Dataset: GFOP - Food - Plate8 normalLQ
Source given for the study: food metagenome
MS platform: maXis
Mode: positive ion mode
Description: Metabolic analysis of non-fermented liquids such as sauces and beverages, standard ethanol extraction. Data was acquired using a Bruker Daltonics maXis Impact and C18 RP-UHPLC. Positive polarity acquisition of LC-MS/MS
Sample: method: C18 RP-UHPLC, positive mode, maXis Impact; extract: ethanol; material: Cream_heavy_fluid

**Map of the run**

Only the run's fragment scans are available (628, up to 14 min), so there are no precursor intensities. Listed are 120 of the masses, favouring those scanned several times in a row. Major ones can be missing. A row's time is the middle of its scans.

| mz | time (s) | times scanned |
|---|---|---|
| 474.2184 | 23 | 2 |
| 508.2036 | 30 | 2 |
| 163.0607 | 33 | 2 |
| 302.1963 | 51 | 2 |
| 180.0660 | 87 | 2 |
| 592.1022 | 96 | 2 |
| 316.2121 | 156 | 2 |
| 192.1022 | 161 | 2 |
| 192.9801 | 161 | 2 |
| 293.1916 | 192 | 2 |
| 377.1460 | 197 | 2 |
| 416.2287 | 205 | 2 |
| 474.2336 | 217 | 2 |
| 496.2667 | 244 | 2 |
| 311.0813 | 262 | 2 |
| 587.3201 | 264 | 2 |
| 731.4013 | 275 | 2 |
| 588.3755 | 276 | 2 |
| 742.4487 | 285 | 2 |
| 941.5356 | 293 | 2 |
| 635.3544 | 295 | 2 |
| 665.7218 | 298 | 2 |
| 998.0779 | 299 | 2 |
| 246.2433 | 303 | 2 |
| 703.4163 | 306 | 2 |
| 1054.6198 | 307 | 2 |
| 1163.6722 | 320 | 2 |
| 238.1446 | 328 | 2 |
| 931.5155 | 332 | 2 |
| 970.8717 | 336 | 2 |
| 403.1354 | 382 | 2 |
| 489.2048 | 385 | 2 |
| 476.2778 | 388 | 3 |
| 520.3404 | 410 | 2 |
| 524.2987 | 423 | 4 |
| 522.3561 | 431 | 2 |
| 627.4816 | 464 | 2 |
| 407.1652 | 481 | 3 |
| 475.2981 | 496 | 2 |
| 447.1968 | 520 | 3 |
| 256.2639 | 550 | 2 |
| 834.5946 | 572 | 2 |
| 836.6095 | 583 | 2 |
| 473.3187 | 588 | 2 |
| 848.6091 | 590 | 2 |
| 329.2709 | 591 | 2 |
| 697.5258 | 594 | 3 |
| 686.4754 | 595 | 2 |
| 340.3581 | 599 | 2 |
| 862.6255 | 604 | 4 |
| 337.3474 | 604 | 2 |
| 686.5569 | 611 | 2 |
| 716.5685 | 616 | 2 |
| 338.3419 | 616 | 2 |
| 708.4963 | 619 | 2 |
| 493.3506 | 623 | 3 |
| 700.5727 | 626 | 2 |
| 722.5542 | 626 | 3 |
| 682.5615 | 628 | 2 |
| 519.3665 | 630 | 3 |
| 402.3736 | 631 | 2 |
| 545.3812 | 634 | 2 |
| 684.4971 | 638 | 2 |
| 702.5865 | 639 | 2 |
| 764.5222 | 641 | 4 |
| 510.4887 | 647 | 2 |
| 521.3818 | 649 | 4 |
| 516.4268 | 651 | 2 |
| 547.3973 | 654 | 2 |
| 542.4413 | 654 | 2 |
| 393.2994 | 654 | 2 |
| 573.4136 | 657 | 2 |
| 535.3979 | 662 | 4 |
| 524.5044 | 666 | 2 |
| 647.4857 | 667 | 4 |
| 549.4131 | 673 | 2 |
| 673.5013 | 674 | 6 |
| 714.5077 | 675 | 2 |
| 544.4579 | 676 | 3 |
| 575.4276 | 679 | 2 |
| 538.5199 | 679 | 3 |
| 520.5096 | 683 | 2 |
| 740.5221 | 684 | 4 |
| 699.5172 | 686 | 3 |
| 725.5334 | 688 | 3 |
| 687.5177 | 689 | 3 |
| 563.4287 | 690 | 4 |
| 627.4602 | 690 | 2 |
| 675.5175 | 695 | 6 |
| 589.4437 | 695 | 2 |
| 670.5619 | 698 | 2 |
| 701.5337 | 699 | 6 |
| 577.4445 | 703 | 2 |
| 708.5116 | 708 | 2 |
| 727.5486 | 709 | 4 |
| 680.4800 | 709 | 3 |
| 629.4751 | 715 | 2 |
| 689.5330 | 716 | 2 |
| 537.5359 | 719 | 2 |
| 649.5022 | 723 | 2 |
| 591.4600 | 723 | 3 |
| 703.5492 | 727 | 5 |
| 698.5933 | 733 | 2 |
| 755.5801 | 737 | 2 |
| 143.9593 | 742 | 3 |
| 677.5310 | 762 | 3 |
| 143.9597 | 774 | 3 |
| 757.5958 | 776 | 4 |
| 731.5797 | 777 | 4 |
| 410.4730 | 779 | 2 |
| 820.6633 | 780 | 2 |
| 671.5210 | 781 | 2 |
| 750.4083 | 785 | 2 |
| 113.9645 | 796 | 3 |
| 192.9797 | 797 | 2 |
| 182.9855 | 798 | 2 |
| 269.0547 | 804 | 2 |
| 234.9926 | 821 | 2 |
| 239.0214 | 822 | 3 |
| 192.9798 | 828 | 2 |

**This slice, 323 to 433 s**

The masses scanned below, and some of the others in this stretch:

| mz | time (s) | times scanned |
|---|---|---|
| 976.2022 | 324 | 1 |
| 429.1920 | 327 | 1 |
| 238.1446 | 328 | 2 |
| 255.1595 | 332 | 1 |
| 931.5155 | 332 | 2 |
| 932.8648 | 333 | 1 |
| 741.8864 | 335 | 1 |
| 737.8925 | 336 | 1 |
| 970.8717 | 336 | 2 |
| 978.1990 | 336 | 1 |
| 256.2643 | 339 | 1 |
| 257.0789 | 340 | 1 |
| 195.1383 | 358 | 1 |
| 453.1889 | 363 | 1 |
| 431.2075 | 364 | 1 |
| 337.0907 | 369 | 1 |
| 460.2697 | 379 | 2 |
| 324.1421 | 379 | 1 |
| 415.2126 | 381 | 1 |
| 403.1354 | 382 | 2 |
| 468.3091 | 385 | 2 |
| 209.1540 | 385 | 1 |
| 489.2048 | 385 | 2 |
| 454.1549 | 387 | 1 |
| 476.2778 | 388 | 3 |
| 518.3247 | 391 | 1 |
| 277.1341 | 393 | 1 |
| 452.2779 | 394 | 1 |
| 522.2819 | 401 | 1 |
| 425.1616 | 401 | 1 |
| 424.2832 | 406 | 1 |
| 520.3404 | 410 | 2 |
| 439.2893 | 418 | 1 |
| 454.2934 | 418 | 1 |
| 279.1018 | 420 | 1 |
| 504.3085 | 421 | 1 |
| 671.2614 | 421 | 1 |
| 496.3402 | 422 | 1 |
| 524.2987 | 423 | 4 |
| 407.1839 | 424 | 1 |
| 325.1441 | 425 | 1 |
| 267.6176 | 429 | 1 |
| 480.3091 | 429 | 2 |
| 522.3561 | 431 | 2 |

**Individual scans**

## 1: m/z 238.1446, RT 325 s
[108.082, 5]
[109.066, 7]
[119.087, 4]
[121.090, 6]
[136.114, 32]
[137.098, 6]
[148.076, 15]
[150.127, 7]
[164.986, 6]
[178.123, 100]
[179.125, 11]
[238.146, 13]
Ion C13H20NO3+, likely [M+H]+ of C13H19NO3; structure open.
Annotated peaks:
- 238.146 = C13H20NO3+ precursor
- 178.123 = C11H16NO+ (C2H4O2 lost)
- 148.076 = C9H10NO+ (C4H10O2 lost)
- 137.098 = C9H13O+
- 136.114 = C9H14N+
- 119.087 = C9H11+
- 109.066 = C7H9O+
- 108.082 = C7H10N+

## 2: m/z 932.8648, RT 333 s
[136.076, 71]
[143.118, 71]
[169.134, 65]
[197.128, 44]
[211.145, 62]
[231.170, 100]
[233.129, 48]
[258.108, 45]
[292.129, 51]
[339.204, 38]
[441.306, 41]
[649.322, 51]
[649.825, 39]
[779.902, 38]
Ion formula probably C59H114NO6+. Much of the strong signal is not assigned to this ion.

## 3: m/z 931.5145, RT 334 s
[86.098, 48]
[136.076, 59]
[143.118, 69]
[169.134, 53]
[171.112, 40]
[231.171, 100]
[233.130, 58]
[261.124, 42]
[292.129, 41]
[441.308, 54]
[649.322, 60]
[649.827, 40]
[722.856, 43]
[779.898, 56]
Small ions: 169.134 C9H17N2O+, 136.076 C8H10NO+. Possible markers: 136.076 (tyrosine immonium).

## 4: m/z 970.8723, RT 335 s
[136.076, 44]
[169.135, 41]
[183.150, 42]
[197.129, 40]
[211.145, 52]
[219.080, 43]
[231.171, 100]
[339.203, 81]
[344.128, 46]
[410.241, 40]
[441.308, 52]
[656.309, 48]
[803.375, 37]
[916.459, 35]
Small ions: 169.135 C9H17N2O+, 136.076 C8H10NO+. Possible markers: 136.076 (tyrosine immonium).

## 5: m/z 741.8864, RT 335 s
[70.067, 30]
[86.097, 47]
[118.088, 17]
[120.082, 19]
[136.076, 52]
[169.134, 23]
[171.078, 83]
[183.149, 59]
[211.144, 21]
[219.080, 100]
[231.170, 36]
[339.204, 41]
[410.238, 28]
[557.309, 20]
Small ions: 171.078 C7H11N2O3+, 86.097 C5H12N+. Possible markers: 86.097 (leucine or isoleucine immonium).

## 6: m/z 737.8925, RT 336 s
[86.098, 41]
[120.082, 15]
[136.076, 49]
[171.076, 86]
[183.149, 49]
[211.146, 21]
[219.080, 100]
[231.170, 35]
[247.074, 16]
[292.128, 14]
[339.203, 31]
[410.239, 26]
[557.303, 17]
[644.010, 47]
Small ions: 136.076 C8H10NO+, 120.082 C8H10N+. Possible markers: 136.076 (tyrosine immonium).

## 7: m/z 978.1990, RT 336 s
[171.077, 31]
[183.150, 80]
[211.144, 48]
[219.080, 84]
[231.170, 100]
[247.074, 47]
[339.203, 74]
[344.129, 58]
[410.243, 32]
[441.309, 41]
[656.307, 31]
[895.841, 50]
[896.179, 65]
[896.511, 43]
Small ions: 171.077 C7H11N2O3+.

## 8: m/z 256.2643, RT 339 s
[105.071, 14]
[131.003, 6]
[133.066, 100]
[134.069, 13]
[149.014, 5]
Formula candidates: C16H34NO+ 0.69. Top candidate: [M+H]+ of C16H33NO.

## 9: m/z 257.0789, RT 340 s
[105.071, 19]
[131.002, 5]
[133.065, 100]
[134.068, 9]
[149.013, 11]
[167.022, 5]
Tentatively 1'-Acetoxychavicol acetate, C=CC(OC(C)=O)c1ccc(OC(C)=O)cc1 (C13H14O4, [M+Na]+).
Possible structures for C13H14O4 [M+Na]+ (probability):
- 1'-Acetoxychavicol acetate, C=CC(OC(C)=O)c1ccc(OC(C)=O)cc1, p=0.62
- 4-hydroxy cinnamyl alcohol diacetate, CC(=O)OCC=Cc1ccc(OC(C)=O)cc1, p=0.05
- not listed, p=0.33
Annotated peaks:
- 133.065 = C9H9O+
- 105.071 = C8H9+

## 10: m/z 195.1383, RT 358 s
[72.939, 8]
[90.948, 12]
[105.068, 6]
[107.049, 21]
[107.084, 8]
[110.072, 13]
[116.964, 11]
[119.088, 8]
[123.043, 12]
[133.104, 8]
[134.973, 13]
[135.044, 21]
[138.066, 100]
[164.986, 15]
Ion formula probably C12H19O2+.

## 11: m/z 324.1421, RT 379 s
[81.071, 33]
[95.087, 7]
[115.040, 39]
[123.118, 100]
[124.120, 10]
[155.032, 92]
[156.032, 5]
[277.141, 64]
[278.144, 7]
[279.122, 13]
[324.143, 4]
Ion formula probably C14H23NNaO6+. This spectrum alone may not be enough to confirm it.
Annotated peaks:
- 324.143 = C14H23NNaO6+ precursor
- 279.122 = C13H20NaO5+ (CH3NO lost)
- 155.032 = C5H8NaO4+
- 123.118 = C9H15+
- 115.040 = C5H7O3+

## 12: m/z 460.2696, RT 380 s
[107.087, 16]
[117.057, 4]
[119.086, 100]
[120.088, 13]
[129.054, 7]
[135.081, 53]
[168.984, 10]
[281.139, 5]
Small ions: 135.081 C9H11O+, 119.086 C9H11+.

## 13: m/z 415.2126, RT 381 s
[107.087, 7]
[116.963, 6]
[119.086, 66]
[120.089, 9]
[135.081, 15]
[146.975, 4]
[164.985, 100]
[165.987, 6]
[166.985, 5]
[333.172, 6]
Ion formula probably C24H31O6+. Much of the strong signal is not assigned to this ion.

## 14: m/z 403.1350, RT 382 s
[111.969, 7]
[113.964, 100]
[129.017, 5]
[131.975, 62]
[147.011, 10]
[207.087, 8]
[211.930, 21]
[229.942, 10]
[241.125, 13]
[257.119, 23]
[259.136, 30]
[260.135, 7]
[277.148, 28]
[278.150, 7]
Reads as iron adduct ion (FeC16H31N2O4S+).

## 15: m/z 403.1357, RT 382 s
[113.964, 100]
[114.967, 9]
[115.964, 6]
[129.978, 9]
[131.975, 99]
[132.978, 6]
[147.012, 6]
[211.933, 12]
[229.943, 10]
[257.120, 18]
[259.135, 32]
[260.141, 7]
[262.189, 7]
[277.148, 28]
Reads as iron adduct ion (FeC16H31N2O4S+).

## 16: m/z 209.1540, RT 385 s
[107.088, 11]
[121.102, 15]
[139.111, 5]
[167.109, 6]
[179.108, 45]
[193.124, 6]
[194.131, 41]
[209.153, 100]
Losses from the precursor: C3H6 to 167.109. Small ions: 121.102 C9H13+.

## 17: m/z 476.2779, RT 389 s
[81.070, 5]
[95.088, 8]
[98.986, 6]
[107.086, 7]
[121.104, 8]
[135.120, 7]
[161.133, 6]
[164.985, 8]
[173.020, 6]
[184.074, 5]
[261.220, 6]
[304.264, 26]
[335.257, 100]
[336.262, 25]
Ion formula probably C23H43NO7P+. This spectrum alone may not be enough to confirm it.

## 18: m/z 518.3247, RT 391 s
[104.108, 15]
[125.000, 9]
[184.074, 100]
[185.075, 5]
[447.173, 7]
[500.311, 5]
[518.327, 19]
lysophosphatidylcholine; LPC 18:3; C26H48NO7P; [M+H]+.
Annotated peaks:
- 518.327 = C26H49NO7P+ precursor
- 184.074 = C5H15NO4P+
- 125.000 = C2H6O4P+
- 104.108 = C5H14NO+

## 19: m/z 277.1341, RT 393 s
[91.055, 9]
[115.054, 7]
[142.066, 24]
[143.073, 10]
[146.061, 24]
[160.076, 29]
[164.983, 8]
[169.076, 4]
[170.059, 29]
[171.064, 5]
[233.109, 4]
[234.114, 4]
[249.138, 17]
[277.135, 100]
Small ions: 142.066 C10H8N+, 91.055 C7H7+. Possible markers: 91.055 (benzyl or tropylium).

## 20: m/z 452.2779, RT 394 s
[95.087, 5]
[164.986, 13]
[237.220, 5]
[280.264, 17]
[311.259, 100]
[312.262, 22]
lysophosphatidylethanolamine; LPE 16:1; C21H42NO7P; [M+H]+. The chain is known only by its carbons and double bonds.
Annotated peaks:
- 280.264 = C18H34NO+
- 95.087 = C7H11+

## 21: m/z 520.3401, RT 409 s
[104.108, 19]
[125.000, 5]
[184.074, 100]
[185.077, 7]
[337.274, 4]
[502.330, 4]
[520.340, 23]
lysophosphatidylcholine; LPC 18:2; C26H50NO7P; [M+H]+.
Annotated peaks:
- 520.340 = C26H51NO7P+ precursor
- 184.074 = C5H15NO4P+
- 125.000 = C2H6O4P+
- 104.108 = C5H14NO+

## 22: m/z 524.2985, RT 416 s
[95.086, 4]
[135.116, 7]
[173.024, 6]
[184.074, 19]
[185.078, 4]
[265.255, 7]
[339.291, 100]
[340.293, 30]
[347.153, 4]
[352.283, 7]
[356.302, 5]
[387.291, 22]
Tentatively the lipid LPS 18:1 (C24H46NO9P, [M+H]+).
Annotated peaks:
- 339.291 = C21H39O3+
- 265.255 = C18H33O+
- 184.074 = C5H15NO4P+
- 95.086 = C7H11+

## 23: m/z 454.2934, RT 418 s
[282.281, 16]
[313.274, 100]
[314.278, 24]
lysophosphatidylethanolamine; LPE 16:0; C21H44NO7P; [M+H]+.
Annotated peaks:
- 282.281 = C18H36NO+

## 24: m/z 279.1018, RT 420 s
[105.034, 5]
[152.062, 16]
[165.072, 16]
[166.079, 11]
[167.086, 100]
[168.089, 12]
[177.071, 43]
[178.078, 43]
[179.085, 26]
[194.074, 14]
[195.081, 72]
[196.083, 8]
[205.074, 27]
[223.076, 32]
Ion formula C18H15O3+; adduct and structure open.
Possible structures for C18H14O3 [M+H]+ (probability):
- 2-ethoxy-3-phenylnaphthalene-1,4-dione, CCOC1=C(c2ccccc2)C(=O)c2ccccc2C1=O, p=0.29
- not listed, p=0.71
Annotated peaks:
- 223.076 = C15H11O2+ (C3H4O lost)
- 195.081 = C14H11O+ (C4H4O2 lost)
- 194.074 = C14H10O+•
- 178.078 = C14H10+•
- 177.071 = C14H9+
- 167.086 = C13H11+
- 166.079 = C13H10+•
- 165.072 = C13H9+
- 105.034 = C7H5O+

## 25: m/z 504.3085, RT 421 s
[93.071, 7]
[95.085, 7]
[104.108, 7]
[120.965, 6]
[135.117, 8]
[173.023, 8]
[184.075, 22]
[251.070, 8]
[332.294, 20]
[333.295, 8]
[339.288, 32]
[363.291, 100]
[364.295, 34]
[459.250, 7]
Ion formula C25H47NO7P+; adduct and structure open. Likely class: Glycerophospholipids.
Annotated peaks:
- 363.291 = C23H39O3+
- 251.070 = C9H16O6P+
- 184.075 = C5H15NO4P+
- 173.023 = C3H10O6P+
- 135.117 = C10H15+
- 104.108 = C5H14NO+
- 93.071 = C7H9+

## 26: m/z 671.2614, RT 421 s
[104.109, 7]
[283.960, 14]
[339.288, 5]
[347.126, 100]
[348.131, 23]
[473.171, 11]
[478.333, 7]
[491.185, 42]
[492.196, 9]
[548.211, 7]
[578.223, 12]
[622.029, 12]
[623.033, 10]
Ion C40H40NaO8+, likely [2M+Na]+ of C20H20O4; structure open. Another ion of the same compound would help confirm this.
Annotated peaks:
- 491.185 = C30H28NaO5+
- 347.126 = C20H20NaO4+

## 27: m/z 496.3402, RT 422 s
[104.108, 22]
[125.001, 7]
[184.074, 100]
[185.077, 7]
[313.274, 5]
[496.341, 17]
[M+H]+ of LPC 16:0, C24H50NO7P (rule-based lipid annotation).
Annotated peaks:
- 496.341 = C24H51NO7P+ precursor
- 184.074 = C5H15NO4P+
- 125.001 = C2H6O4P+
- 104.108 = C5H14NO+

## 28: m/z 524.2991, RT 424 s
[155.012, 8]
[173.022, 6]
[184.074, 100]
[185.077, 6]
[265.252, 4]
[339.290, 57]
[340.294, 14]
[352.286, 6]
Tentatively the lipid LPS 18:1 (C24H46NO9P, [M+H]+).
Annotated peaks:
- 352.286 = C21H38NO3+
- 184.074 = C5H15NO4P+
- 173.022 = C3H10O6P+
- 155.012 = C3H8O5P+

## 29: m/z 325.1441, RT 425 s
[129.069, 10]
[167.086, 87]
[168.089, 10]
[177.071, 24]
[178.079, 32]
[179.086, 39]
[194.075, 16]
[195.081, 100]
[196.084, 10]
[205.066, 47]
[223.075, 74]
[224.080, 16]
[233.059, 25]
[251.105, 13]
Comes out with scan 26, and together they fit one molecule, C20H20O4, as [2M+Na]+ there and [M+H]+ here. The ion is then C20H21O4+.
Possible structures for C20H20O4 [M+H]+ (probability):
- diethyl (E)-2,3-diphenylbut-2-enedioate, CCOC(=O)C(=C(C(=O)OCC)c1ccccc1)c1ccccc1, p=0.34
- not listed, p=0.66
Annotated peaks:
- 205.066 = C15H9O+
- 195.081 = C14H11O+
- 194.075 = C14H10O+•
- 179.086 = C14H11+
- 178.079 = C14H10+•
- 177.071 = C14H9+
- 167.086 = C13H11+

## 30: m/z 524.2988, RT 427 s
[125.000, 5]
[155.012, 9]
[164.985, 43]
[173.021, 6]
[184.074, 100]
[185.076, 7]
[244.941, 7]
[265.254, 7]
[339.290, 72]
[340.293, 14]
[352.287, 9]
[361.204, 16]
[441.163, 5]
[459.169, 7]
Lipid LPS 18:1 (C24H46NO9P, [M+H]+); chains and positions are not fixed.

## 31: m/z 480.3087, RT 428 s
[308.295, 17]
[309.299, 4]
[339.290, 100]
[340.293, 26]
[M+H]+ of LPE 18:1, C23H46NO7P (rule-based lipid annotation). Double-bond position and branching are not determined.

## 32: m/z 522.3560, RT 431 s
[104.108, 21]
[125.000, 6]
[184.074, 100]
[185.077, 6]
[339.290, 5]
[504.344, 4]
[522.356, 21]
Level 3: LPC 18:1 | C26H52NO7P | [M+H]+.
Annotated peaks:
- 522.356 = C26H53NO7P+ precursor
- 184.074 = C5H15NO4P+
- 125.000 = C2H6O4P+
- 104.108 = C5H14NO+

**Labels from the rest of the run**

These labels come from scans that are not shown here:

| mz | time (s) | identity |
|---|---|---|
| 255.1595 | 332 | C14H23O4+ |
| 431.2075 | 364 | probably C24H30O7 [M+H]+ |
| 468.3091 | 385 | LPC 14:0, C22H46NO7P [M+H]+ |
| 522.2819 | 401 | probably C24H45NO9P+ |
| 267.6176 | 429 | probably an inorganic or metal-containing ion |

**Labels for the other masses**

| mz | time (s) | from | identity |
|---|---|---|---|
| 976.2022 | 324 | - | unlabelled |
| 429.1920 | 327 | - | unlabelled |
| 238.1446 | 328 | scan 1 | probably C13H19NO3 [M+H]+ |
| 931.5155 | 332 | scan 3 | unlabelled |
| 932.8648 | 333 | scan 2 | tentatively C59H114NO6+ (the spectrum may be mixed) |
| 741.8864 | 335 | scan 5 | unlabelled |
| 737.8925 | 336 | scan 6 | unlabelled |
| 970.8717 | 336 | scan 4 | unlabelled |
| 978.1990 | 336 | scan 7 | unlabelled |
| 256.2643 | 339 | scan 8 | unlabelled |
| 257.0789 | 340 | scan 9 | tentatively 1'-Acetoxychavicol acetate, C13H14O4 [M+Na]+ |
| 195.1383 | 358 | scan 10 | tentatively C12H19O2+ |
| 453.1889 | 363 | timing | probably [M+Na]+ of the molecule that gives 431.2075 (C24H30O7) |
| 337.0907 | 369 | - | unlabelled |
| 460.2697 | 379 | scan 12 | unlabelled |
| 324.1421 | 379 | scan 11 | tentatively C14H23NNaO6+ |
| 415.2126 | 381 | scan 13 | tentatively C24H31O6+ (the spectrum may be mixed) |
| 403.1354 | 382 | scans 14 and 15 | probably an iron adduct ion |
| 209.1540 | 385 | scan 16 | unlabelled |
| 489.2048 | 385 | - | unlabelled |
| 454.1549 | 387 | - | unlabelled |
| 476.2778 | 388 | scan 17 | tentatively C23H43NO7P+ |
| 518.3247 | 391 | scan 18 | LPC 18:3, C26H48NO7P [M+H]+ |
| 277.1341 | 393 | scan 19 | unlabelled |
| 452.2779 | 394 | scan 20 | LPE 16:1, C21H42NO7P [M+H]+ |
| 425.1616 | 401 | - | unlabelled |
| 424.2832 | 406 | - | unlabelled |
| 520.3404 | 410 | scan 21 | LPC 18:2, C26H50NO7P [M+H]+ |
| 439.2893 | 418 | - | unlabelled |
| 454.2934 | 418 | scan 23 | LPE 16:0, C21H44NO7P [M+H]+ |
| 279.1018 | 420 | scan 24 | C18H15O3+ |
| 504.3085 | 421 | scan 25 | C25H47NO7P+ |
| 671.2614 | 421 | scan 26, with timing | probably [2M+Na]+ of the molecule that gives 325.1441 (C20H20O4) |
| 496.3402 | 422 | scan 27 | LPC 16:0, C24H50NO7P [M+H]+ |
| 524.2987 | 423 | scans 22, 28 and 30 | likely LPS 18:1, C24H46NO9P [M+H]+ |
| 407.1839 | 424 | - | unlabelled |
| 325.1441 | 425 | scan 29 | probably C20H20O4 [M+H]+ |
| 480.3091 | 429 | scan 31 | LPE 18:1, C23H46NO7P [M+H]+ |
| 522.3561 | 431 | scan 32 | LPC 18:1, C26H52NO7P [M+H]+ |

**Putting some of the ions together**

- At 364 s, 2 masses probably come from one molecule, C24H30O7: 431.2075 [M+H]+ and 453.1889 [M+Na]+.
- At 425 s, 2 masses probably come from one molecule, C20H20O4: 325.1441 [M+H]+ and 671.2614 [2M+Na]+.